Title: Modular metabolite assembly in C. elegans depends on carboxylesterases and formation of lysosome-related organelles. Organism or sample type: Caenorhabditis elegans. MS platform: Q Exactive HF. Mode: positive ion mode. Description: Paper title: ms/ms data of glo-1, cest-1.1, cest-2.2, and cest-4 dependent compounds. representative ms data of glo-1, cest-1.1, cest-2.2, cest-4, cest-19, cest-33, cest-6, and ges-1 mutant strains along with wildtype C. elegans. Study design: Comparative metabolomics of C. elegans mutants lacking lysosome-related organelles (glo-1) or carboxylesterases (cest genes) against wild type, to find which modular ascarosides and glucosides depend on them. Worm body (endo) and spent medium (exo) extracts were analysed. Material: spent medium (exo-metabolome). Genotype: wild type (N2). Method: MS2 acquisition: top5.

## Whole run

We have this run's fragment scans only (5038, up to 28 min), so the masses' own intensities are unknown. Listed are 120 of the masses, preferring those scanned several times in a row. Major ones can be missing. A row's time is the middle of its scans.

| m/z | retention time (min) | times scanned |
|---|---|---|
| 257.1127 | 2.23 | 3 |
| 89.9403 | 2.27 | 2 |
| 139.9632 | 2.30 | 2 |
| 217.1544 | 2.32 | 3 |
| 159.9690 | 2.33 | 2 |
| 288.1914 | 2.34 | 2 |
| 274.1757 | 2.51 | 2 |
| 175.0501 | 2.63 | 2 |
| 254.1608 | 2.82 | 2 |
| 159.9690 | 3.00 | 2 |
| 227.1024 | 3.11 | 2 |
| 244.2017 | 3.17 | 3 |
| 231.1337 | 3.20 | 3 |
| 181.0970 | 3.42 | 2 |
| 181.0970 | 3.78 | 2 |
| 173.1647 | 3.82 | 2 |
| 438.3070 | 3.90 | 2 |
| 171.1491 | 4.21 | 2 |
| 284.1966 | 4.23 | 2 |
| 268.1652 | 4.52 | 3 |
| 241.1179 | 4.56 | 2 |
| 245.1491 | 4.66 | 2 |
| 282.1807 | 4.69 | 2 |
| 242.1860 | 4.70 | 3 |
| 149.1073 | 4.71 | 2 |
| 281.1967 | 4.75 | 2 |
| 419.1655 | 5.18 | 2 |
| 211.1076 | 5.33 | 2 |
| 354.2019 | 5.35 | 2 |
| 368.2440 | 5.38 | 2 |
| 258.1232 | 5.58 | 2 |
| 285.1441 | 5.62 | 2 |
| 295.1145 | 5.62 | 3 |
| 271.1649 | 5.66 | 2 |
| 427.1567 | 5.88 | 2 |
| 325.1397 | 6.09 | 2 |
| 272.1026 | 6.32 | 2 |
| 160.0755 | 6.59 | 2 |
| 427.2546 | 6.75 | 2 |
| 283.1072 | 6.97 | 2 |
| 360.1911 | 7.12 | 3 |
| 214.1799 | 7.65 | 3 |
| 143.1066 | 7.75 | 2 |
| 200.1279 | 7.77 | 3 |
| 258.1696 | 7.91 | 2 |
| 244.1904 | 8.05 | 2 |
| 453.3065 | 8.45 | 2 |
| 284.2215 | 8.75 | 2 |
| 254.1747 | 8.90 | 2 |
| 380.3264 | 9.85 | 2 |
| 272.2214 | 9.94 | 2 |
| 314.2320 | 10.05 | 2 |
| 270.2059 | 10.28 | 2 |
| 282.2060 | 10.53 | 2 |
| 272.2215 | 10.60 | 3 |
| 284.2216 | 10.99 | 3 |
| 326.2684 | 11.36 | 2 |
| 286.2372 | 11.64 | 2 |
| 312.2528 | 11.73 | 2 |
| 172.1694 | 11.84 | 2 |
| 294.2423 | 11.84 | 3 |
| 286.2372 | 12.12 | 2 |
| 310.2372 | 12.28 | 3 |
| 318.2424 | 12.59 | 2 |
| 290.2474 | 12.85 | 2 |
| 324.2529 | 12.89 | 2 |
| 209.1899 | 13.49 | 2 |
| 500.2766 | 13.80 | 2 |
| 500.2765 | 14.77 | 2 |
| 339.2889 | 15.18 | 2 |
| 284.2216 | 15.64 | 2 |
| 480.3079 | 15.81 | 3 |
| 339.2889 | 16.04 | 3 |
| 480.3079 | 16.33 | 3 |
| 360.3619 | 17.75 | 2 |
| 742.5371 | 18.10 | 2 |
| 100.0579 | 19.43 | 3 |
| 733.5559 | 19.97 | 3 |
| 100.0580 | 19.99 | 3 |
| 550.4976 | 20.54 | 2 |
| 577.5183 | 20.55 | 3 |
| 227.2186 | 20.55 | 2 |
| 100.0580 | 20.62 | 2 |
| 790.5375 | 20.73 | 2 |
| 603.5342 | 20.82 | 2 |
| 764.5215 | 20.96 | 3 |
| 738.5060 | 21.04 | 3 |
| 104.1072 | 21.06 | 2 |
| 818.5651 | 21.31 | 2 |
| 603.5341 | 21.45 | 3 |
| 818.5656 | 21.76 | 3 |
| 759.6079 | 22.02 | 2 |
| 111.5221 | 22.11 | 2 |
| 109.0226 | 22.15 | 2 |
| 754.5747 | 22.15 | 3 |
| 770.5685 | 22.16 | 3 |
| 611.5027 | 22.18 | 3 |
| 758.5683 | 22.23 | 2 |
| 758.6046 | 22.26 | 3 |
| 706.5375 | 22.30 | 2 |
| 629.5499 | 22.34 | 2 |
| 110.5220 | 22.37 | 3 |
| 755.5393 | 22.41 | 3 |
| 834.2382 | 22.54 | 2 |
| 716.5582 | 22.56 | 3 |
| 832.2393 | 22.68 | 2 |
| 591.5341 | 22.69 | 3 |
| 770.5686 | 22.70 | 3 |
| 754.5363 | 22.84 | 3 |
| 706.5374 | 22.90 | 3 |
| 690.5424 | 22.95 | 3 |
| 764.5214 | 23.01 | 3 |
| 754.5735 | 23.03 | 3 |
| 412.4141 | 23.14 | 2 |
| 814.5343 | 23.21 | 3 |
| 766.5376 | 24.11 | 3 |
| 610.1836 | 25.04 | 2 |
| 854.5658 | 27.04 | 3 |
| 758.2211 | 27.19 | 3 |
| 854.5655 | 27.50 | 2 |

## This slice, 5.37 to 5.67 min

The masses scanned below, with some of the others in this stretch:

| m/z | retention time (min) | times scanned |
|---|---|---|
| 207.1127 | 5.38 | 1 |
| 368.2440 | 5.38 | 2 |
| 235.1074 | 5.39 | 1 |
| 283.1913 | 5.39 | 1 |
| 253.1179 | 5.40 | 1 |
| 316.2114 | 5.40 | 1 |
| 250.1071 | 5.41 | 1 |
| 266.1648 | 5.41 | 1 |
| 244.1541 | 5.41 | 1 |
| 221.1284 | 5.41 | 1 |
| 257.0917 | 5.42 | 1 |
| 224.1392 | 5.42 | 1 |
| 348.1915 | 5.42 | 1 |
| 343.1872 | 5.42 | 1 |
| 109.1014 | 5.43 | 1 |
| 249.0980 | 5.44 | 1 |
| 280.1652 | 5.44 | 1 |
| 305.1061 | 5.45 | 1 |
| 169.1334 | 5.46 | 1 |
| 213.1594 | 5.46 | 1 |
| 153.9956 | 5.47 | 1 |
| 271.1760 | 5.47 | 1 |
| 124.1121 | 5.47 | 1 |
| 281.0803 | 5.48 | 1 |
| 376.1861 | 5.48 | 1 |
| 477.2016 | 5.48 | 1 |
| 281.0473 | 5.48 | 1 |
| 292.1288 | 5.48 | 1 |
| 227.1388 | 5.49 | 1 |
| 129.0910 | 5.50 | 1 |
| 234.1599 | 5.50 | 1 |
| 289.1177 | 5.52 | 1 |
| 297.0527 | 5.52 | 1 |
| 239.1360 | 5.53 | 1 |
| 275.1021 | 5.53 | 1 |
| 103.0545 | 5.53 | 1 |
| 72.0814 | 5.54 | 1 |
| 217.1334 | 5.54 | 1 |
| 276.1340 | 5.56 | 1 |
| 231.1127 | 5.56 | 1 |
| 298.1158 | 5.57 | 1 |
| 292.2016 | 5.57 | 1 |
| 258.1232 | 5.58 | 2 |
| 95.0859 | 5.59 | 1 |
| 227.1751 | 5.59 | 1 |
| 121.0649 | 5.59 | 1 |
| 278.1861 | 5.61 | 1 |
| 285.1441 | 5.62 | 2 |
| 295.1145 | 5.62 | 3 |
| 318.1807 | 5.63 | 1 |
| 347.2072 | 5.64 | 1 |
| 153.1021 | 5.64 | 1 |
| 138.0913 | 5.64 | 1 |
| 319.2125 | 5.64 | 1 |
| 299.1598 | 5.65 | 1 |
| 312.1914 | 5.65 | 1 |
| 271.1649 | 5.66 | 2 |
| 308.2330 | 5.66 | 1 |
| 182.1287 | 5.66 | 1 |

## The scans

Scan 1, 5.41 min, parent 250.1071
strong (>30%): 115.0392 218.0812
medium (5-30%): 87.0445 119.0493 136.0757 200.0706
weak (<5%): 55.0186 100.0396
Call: Composition C13H16NO4+; not identified further. (p = 1.00).
Fragment ions:
- 218.0812 C12H12NO3+
- 200.0706 C12H10NO2+
- 136.0757 C8H10NO+
- 119.0493 C8H7O+
- 115.0392 C5H7O3+
- 100.0396 C4H6NO2+
- 87.0445 C4H7O2+
- 55.0186 C3H3O+
Ranked candidates for C13H15NO4 [M+H]+:
- 0.11 COC(=O)CCC(=O)NC=Cc1ccc(O)cc1 (in silico)
- 0.89 something else

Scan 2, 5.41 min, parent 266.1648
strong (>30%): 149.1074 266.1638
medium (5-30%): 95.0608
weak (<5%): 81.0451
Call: Composition C17H20N3+; not identified further. (p = 0.99).
Fragment ions:
- 266.1638 C17H20N3+ precursor
- 149.1074 C9H13N2+
- 95.0608 C5H7N2+
- 81.0451 C4H5N2+

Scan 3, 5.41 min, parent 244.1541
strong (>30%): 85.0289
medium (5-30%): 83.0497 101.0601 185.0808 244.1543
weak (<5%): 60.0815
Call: [M]+ of CAR 5:1, C12H22NO4; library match, given at the level the spectrum supports. The chain is known only by its carbons and double bonds. (acylcarnitine).
Fragment ions:
- 244.1543 C12H22NO4+ precursor
- 185.0808 C9H13O4+
- 101.0601 C5H9O2+
- 85.0289 C4H5O2+
- 83.0497 C5H7O+
- 60.0815 C3H10N+

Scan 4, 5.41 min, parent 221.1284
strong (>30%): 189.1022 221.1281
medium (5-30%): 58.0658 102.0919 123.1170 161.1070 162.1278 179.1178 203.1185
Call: Composition C12H17N2O2+; not identified further. (p = 0.94).
Fragment ions:
- 221.1281 C12H17N2O2+ precursor
- 203.1185 C12H15N2O+
- 189.1022 C11H13N2O+
- 179.1178 C10H15N2O+
- 162.1278 C11H16N+
- 161.1070 C10H13N2+
- 123.1170 C9H15+
- 102.0919 C5H12NO+
- 58.0658 C3H8N+

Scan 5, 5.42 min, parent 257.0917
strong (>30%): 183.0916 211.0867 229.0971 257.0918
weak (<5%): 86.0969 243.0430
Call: C14H13N2O3+; most likely C14H12N2O3 as [M+H]+. No structure assigned. (p = 0.95).
Fragment ions:
- 257.0918 C14H13N2O3+ precursor
- 229.0971 C13H13N2O2+
- 211.0867 C13H11N2O+
- 183.0916 C12H11N2+
Ranked candidates for C14H12N2O3 [M+H]+:
- 0.28 dichotomine A, CC(O)c1nc(C(=O)O)cc2c1[nH]c1ccccc12
- 0.72 something else

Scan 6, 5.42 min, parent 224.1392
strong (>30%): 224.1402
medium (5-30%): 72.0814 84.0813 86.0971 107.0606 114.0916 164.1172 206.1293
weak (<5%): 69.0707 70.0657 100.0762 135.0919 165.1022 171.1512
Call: Ion formula probably C11H18N3O2+. (p = 0.87).
Fragment ions:
- 224.1402 C11H18N3O2+ precursor
- 206.1293 C11H16N3O+
- 165.1022 C9H13N2O+
- 135.0919 C8H11N2+
- 114.0916 C6H12NO+
- 107.0606 C6H7N2+
- 100.0762 C5H10NO+
- 86.0971 C5H12N+
- 84.0813 C5H10N+
- 72.0814 C4H10N+
- 70.0657 C4H8N+
- 69.0707 C5H9+

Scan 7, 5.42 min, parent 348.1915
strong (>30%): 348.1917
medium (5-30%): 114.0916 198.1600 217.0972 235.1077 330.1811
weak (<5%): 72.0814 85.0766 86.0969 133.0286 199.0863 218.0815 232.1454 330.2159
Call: Ion formula probably C18H26N3O4+. (p = 0.63).
Fragment ions:
- 348.1917 C18H26N3O4+ precursor
- 330.1811 C18H24N3O3+
- 235.1077 C12H15N2O3+
- 232.1454 C13H18N3O+
- 218.0815 C12H12NO3+
- 217.0972 C12H13N2O2+
- 199.0863 C12H11N2O+
- 198.1600 C10H20N3O+
- 133.0286 C8H5O2+
- 114.0916 C6H12NO+
- 86.0969 C5H12N+
- 85.0766 C4H9N2+
- 72.0814 C4H10N+

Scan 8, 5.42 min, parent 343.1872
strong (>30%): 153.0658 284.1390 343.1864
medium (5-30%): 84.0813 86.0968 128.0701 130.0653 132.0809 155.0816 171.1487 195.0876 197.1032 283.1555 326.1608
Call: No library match. Candidate ion formulas, none certain: C17H23N6O2+ 0.32. Precursor loses NH3 to 326.1608. Fragments with one fitting formula: 155.0816 C7H11N2O2+, 153.0658 C7H9N2O2+, 132.0809 C9H10N+, 130.0653 C9H8N+, 86.0968 C5H12N+, 84.0813 C5H10N+. Commonly read as 130.0653 (indole methylene), though other structures fit.

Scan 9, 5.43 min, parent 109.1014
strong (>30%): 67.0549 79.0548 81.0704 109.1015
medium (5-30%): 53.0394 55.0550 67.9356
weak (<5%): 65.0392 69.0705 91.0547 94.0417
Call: Composition C8H13+; not identified further. (p = 1.00).
Fragment ions:
- 109.1015 C8H13+ precursor
- 81.0704 C6H9+
- 79.0548 C6H7+
- 69.0705 C5H9+
- 67.0549 C5H7+
- 65.0392 C5H5+
- 55.0550 C4H7+
- 53.0394 C4H5+

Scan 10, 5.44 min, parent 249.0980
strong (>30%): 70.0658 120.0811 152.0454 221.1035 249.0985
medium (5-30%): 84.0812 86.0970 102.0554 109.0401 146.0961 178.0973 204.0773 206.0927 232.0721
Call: Composition C11H13N4O3+; not identified further. (p = 0.98). Class: Carboxylic acids and derivatives.
Fragment ions:
- 249.0985 C11H13N4O3+ precursor
- 232.0721 C11H10N3O3+
- 221.1035 C10H13N4O2+
- 206.0927 C10H12N3O2+
- 204.0773 C10H10N3O2+
- 178.0973 C9H12N3O+
- 152.0454 C6H6N3O2+
- 146.0961 C10H12N+
- 120.0811 C8H10N+
- 109.0401 C5H5N2O+
- 102.0554 C4H8NO2+
- 84.0812 C5H10N+
- 70.0658 C4H8N+

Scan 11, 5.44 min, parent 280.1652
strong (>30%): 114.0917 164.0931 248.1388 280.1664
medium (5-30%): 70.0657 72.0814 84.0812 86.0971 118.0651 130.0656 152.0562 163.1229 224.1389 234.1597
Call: Composition C14H22N3O3+; not identified further.

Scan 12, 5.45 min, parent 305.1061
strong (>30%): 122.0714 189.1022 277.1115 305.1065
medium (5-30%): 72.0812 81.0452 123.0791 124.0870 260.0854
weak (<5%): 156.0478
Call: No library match. Formula: undetermined. Precursor loses CO to 277.1115, CH3NO to 260.0854. Fragments with one fitting formula: 124.0870 C6H10N3+, 122.0714 C6H8N3+, 81.0452 C4H5N2+, 72.0812 C4H10N+.

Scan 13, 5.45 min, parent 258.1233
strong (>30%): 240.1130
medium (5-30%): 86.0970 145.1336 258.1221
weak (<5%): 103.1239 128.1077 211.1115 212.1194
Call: Composition C14H16N3O2+; not identified further. (p = 1.00).
Fragment ions:
- 258.1221 C14H16N3O2+ precursor
- 240.1130 C14H14N3O+
- 212.1194 C13H14N3+

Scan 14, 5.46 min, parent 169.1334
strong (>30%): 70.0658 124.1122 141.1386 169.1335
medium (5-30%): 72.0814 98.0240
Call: Composition C9H17N2O+; not identified further. (p = 0.99).
Fragment ions:
- 169.1335 C9H17N2O+ precursor
- 141.1386 C8H17N2+
- 124.1122 C8H14N+
- 72.0814 C4H10N+
- 70.0658 C4H8N+

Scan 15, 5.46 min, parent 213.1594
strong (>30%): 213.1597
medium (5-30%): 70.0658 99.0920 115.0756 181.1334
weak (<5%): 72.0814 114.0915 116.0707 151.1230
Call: C11H21N2O2+; most likely C11H20N2O2 as [M+H]+. No structure assigned. (p = 0.82).
Fragment ions:
- 213.1597 C11H21N2O2+ precursor
- 181.1334 C10H17N2O+
- 151.1230 C9H15N2+
- 116.0707 C5H10NO2+
- 115.0756 C6H11O2+
- 114.0915 C6H12NO+
- 99.0920 C5H11N2+
- 72.0814 C4H10N+
- 70.0658 C4H8N+

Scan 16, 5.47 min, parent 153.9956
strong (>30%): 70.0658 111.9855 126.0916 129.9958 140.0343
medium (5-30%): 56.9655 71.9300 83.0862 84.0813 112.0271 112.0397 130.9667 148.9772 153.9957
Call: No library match. Formula: undetermined. Precursor loses C2H2O to 111.9855.

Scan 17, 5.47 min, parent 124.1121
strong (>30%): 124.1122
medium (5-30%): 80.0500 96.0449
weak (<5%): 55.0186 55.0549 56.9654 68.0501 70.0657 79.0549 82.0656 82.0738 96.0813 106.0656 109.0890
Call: Composition C8H14N+; not identified further. (p = 0.94).
Fragment ions:
- 124.1122 C8H14N+ precursor
- 96.0813 C6H10N+
- 82.0656 C5H8N+
- 80.0500 C5H6N+
- 79.0549 C6H7+
- 70.0657 C4H8N+
- 68.0501 C4H6N+
- 55.0549 C4H7+

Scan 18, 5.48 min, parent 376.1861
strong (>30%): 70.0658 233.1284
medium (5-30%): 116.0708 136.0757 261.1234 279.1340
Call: Tentatively Pro-Tyr-Pro, O=C(NC(Cc1ccc(O)cc1)C(=O)N1CCCC1C(=O)O)C1CCCN1 or a related isomer (C19H25N3O5, [M+H]+). (p = 0.68).
Fragment ions:
- 279.1340 C14H19N2O4+
- 261.1234 C14H17N2O3+
- 233.1284 C13H17N2O2+
- 136.0757 C8H10NO+
- 116.0708 C5H10NO2+
- 70.0658 C4H8N+

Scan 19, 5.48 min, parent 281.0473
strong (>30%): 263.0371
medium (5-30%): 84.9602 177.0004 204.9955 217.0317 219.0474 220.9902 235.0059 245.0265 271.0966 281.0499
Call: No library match. Formula: undetermined. Precursor loses H2O to 263.0371, 2 H2O to 245.0265, C2H6O to 235.0059, CH2O2 + H2O to 217.0317.

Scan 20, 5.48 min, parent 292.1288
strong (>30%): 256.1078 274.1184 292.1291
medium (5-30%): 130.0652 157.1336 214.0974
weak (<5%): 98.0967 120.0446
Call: Ion formula probably C14H18N3O4+. Another ion of the same compound would help confirm this.

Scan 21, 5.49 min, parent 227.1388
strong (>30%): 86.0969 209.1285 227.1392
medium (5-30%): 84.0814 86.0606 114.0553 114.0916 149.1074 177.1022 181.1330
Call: C11H19N2O3+; most likely C11H18N2O3 as [M+H]+. No structure assigned. (p = 0.93). Class: Carboxylic acids and derivatives.
Fragment ions:
- 227.1392 C11H19N2O3+ precursor
- 209.1285 C11H17N2O2+
- 177.1022 C10H13N2O+
- 149.1074 C9H13N2+
- 114.0916 C6H12NO+
- 114.0553 C5H8NO2+
- 86.0969 C5H12N+
- 86.0606 C4H8NO+
- 84.0814 C5H10N+
Ranked candidates for C11H18N2O3 [M+H]+:
- 0.07 CC(C)CC1NC(=O)C2C(O)CCN2C1=O
- 0.06 cyclo(L-Leu-L-4-Hyp), CC(C)CC1NC(=O)C2CC(O)CN2C1=O
- 0.04 CC(C)CC1N=C(O)C2CCC(O)N2C1=O
- 0.83 something else

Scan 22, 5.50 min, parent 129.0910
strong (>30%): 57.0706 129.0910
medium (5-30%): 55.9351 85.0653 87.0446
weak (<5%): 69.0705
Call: Composition C7H13O2+; not identified further. (p = 0.99).
Fragment ions:
- 129.0910 C7H13O2+ precursor
- 87.0446 C4H7O2+
- 85.0653 C5H9O+
- 69.0705 C5H9+
- 57.0706 C4H9+
Ranked candidates for C7H14O3 [M+H-H2O]+:
- 0.18 2-hydroxyethyl 3-methylbutanoate, CC(C)CC(=O)OCCO
- 0.82 something else

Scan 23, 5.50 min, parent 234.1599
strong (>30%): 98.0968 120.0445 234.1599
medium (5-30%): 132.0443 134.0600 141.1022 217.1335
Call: C13H20N3O+; most likely C13H19N3O as [M+H]+. No structure assigned. (p = 0.92).
Fragment ions:
- 234.1599 C13H20N3O+ precursor
- 217.1335 C13H17N2O+
- 141.1022 C7H13N2O+
- 134.0600 C8H8NO+
- 132.0443 C8H6NO+
- 120.0445 C7H6NO+
- 98.0968 C6H12N+

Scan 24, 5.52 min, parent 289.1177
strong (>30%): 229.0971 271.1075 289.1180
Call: C15H17N2O4+; most likely C15H16N2O4 as [M+H]+. No structure assigned.

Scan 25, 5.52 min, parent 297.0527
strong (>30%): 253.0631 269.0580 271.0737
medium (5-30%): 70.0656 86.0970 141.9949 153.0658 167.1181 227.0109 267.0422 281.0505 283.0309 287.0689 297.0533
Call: Likely iron adduct ion: FeC11H17N2O4+. (p = 0.79)

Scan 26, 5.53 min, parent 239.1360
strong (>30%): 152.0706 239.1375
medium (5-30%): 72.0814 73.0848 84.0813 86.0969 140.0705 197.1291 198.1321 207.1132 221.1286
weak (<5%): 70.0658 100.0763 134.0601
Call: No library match. Formula: undetermined. Fragments with one fitting formula: 100.0763 C5H10NO+, 86.0969 C5H12N+, 84.0813 C5H10N+, 72.0814 C4H10N+, 70.0658 C4H8N+.

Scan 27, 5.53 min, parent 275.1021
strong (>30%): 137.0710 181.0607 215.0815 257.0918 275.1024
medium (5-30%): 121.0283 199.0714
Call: C14H15N2O4+; most likely C14H14N2O4 as [M+H]+. No structure assigned. (p = 0.86).
Fragment ions:
- 275.1024 C14H15N2O4+ precursor
- 215.0815 C12H11N2O2+
- 199.0714 C8H11N2O4+
- 181.0607 C8H9N2O3+
- 137.0710 C7H9N2O+
- 121.0283 C7H5O2+

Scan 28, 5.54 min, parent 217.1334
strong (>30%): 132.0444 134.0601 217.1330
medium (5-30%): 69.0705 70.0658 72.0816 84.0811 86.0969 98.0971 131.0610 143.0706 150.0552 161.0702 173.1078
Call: Comes out with scan 23, and together they fit one molecule, C13H19N3O, as [M+H]+ there and [M+H-NH3]+ here. The ion is then C13H17N2O+.
Fragment ions:
- 217.1330 C13H17N2O+ precursor
- 173.1078 C11H13N2+
- 134.0601 C8H8NO+
- 132.0444 C8H6NO+
- 131.0610 C8H7N2+
- 98.0971 C6H12N+
- 86.0969 C5H12N+
- 84.0811 C5H10N+
- 72.0816 C4H10N+
- 70.0658 C4H8N+
- 69.0705 C5H9+

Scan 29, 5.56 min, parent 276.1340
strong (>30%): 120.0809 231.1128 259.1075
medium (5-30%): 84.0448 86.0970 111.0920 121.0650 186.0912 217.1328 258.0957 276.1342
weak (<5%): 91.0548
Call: Composition C14H18N3O3+; not identified further. (p = 1.00). Class: Carboxylic acids and derivatives.
Fragment ions:
- 276.1342 C14H18N3O3+ precursor
- 231.1128 C13H15N2O2+
- 186.0912 C12H12NO+
- 121.0650 C8H9O+
- 120.0809 C8H10N+
- 111.0920 C6H11N2+
- 91.0548 C7H7+
- 86.0970 C5H12N+
- 84.0448 C4H6NO+

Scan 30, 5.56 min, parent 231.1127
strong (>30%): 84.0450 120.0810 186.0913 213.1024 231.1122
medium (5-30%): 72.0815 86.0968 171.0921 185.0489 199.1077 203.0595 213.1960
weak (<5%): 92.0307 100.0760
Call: Composition C13H15N2O2+; not identified further. (p = 0.98).
Fragment ions:
- 231.1122 C13H15N2O2+ precursor
- 213.1024 C13H13N2O+
- 186.0913 C12H12NO+
- 171.0921 C11H11N2+
- 120.0810 C8H10N+
- 100.0760 C5H10NO+
- 84.0450 C4H6NO+
- 72.0815 C4H10N+

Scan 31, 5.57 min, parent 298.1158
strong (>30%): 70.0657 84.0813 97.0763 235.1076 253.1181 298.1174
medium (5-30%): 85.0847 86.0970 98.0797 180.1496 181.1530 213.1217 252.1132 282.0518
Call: Composition C14H17N3NaO3+; not identified further. (p = 0.98). Class: Carboxylic acids and derivatives. Another ion of the same compound would help confirm this.
Fragment ions:
- 298.1174 C14H17N3NaO3+ precursor
- 235.1076 C12H15N2O3+
- 97.0763 C5H9N2+
- 86.0970 C5H12N+
- 84.0813 C5H10N+
- 70.0657 C4H8N+

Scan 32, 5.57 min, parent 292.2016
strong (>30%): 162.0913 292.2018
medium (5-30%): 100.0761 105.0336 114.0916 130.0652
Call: C16H26N3O2+; most likely C16H25N3O2 as [M+H]+. No structure assigned. (p = 0.73).
Fragment ions:
- 292.2018 C16H26N3O2+ precursor
- 162.0913 C10H12NO+
- 130.0652 C9H8N+
- 114.0916 C6H12NO+
- 105.0336 C7H5O+
- 100.0761 C5H10NO+
Ranked candidates for C16H25N3O2 [M+H]+:
- 0.13 CC(=O)NCCCCNCCCNC(=O)c1ccccc1 (in silico)
- 0.05 CC(=O)NCCCNCCCCNC(=O)c1ccccc1 (in silico)
- 0.82 something else

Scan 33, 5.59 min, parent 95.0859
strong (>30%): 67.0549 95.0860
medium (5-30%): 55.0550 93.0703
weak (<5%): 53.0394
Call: Composition C7H11+; not identified further. (p = 1.00).
Fragment ions:
- 95.0860 C7H11+ precursor
- 67.0549 C5H7+
- 55.0550 C4H7+
- 53.0394 C4H5+
Ranked candidates for C7H12O [M+H-H2O]+:
- 0.13 2E,4Z-Heptadien-1-ol, CCC=CC=CCO
- 0.87 something else

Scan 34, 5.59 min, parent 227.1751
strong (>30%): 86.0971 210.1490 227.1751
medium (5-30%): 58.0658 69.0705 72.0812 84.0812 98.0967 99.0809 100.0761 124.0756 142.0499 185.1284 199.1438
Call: Composition C12H23N2O2+; not identified further. (p = 0.98).
Fragment ions:
- 227.1751 C12H23N2O2+ precursor
- 210.1490 C12H20NO2+
- 199.1438 C10H19N2O2+
- 185.1284 C9H17N2O2+
- 124.0756 C7H10NO+
- 100.0761 C5H10NO+
- 99.0809 C6H11O+
- 98.0967 C6H12N+
- 86.0971 C5H12N+
- 84.0812 C5H10N+
- 72.0812 C4H10N+
- 69.0705 C5H9+
- 58.0658 C3H8N+

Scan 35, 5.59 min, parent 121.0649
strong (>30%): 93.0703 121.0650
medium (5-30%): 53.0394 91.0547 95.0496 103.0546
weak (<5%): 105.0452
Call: Composition C8H9O+; not identified further. May be an in-source fragment. (p = 1.00).
Fragment ions:
- 121.0650 C8H9O+ precursor
- 103.0546 C8H7+
- 95.0496 C6H7O+
- 93.0703 C7H9+
- 91.0547 C7H7+
- 53.0394 C4H5+

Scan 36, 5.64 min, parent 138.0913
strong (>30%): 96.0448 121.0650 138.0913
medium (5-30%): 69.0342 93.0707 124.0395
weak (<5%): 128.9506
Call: [M+H]+ of C8H11NO; best candidate, uncertain: Tyramine, NCCc1ccc(O)cc1. (p = 0.58).
Fragment ions:
- 138.0913 C8H12NO+ precursor
- 121.0650 C8H9O+
- 96.0448 C5H6NO+
- 93.0707 C7H9+
- 69.0342 C4H5O+
Ranked candidates for C8H11NO [M+H]+:
- 0.58 Tyramine, NCCc1ccc(O)cc1
- 0.04 m-Tyramine, NCCc1cccc(O)c1
- 0.38 something else

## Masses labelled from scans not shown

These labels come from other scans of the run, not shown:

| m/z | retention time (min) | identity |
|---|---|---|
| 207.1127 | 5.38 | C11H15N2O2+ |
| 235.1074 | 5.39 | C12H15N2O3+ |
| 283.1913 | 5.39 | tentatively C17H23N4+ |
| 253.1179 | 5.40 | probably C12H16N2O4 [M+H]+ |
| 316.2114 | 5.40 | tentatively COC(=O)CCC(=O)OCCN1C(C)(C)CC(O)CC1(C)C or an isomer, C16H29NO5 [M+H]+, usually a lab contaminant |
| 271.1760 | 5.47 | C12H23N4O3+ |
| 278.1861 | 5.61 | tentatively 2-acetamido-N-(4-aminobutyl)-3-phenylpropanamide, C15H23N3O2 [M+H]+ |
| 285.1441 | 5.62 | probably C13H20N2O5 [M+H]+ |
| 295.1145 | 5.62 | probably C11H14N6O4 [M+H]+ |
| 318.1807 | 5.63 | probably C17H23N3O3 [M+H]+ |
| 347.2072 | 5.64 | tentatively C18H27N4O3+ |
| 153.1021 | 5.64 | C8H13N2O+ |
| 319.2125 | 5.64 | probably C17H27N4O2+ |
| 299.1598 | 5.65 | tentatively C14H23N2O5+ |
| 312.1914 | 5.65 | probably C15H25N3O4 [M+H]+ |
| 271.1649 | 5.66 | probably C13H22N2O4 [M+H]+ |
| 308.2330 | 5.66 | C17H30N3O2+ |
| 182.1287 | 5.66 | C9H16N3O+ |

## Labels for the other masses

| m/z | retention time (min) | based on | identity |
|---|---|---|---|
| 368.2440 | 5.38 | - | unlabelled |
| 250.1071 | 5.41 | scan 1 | C13H16NO4+ |
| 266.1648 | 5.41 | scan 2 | C17H20N3+ |
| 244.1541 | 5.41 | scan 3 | putatively CAR 5:1, C12H22NO4 [M]+ |
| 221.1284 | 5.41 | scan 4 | C12H17N2O2+ |
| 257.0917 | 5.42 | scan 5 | probably C14H12N2O3 [M+H]+ |
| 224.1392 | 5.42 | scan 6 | tentatively C11H18N3O2+ |
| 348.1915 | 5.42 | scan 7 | tentatively C18H26N3O4+ |
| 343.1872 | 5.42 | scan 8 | unlabelled |
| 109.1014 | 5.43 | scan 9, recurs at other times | C8H13+ (perhaps background, or a peak's tail) |
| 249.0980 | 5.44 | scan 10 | C11H13N4O3+ |
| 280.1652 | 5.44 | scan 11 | probably C14H22N3O3+ |
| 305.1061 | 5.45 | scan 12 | unlabelled |
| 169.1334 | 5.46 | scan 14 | C9H17N2O+ |
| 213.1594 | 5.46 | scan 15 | probably C11H20N2O2 [M+H]+ |
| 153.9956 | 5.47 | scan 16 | unlabelled |
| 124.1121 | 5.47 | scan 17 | C8H14N+ |
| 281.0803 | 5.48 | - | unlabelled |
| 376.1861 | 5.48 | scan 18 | tentatively Pro-Tyr-Pro or an isomer, C19H25N3O5 [M+H]+ |
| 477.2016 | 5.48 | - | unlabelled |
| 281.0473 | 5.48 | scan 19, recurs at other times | unlabelled (perhaps background, or a peak's tail) |
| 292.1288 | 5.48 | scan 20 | tentatively C14H18N3O4+ |
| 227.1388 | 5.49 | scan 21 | probably C11H18N2O3 [M+H]+ |
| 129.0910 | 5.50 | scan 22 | C7H13O2+ |
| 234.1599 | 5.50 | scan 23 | probably C13H19N3O [M+H]+ |
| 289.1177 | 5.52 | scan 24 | probably C15H16N2O4 [M+H]+ |
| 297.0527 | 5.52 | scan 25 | probably an iron adduct ion |
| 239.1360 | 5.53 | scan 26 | unlabelled |
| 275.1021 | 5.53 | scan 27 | probably C14H14N2O4 [M+H]+ |
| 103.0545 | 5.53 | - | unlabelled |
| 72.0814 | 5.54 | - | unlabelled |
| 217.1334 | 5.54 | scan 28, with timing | probably [M+H-NH3]+ of the molecule that gives 234.1599 (C13H19N3O) |
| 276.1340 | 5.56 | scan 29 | C14H18N3O3+ |
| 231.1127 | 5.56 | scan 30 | C13H15N2O2+ |
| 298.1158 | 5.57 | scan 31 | probably C14H17N3NaO3+ |
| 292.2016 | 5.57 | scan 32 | probably C16H25N3O2 [M+H]+ |
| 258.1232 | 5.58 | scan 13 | C14H16N3O2+ |
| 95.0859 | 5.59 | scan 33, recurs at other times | C7H11+ (perhaps background, or a peak's tail) |
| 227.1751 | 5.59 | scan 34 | C12H23N2O2+ |
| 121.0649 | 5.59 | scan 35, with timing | probably [M+H-NH3]+ of the molecule that gives 138.0913 (tentatively Tyramine) |
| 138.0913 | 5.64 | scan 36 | tentatively Tyramine, C8H11NO [M+H]+ |

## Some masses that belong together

- At 5.50 min, 2 masses probably come from one molecule, C13H19N3O: 234.1599 [M+H]+ and 217.1334 [M+H-NH3]+.
- At 5.64 min, 2 masses probably come from one molecule, tentatively Tyramine (C8H11NO): 138.0913 [M+H]+ and 121.0649 [M+H-NH3]+.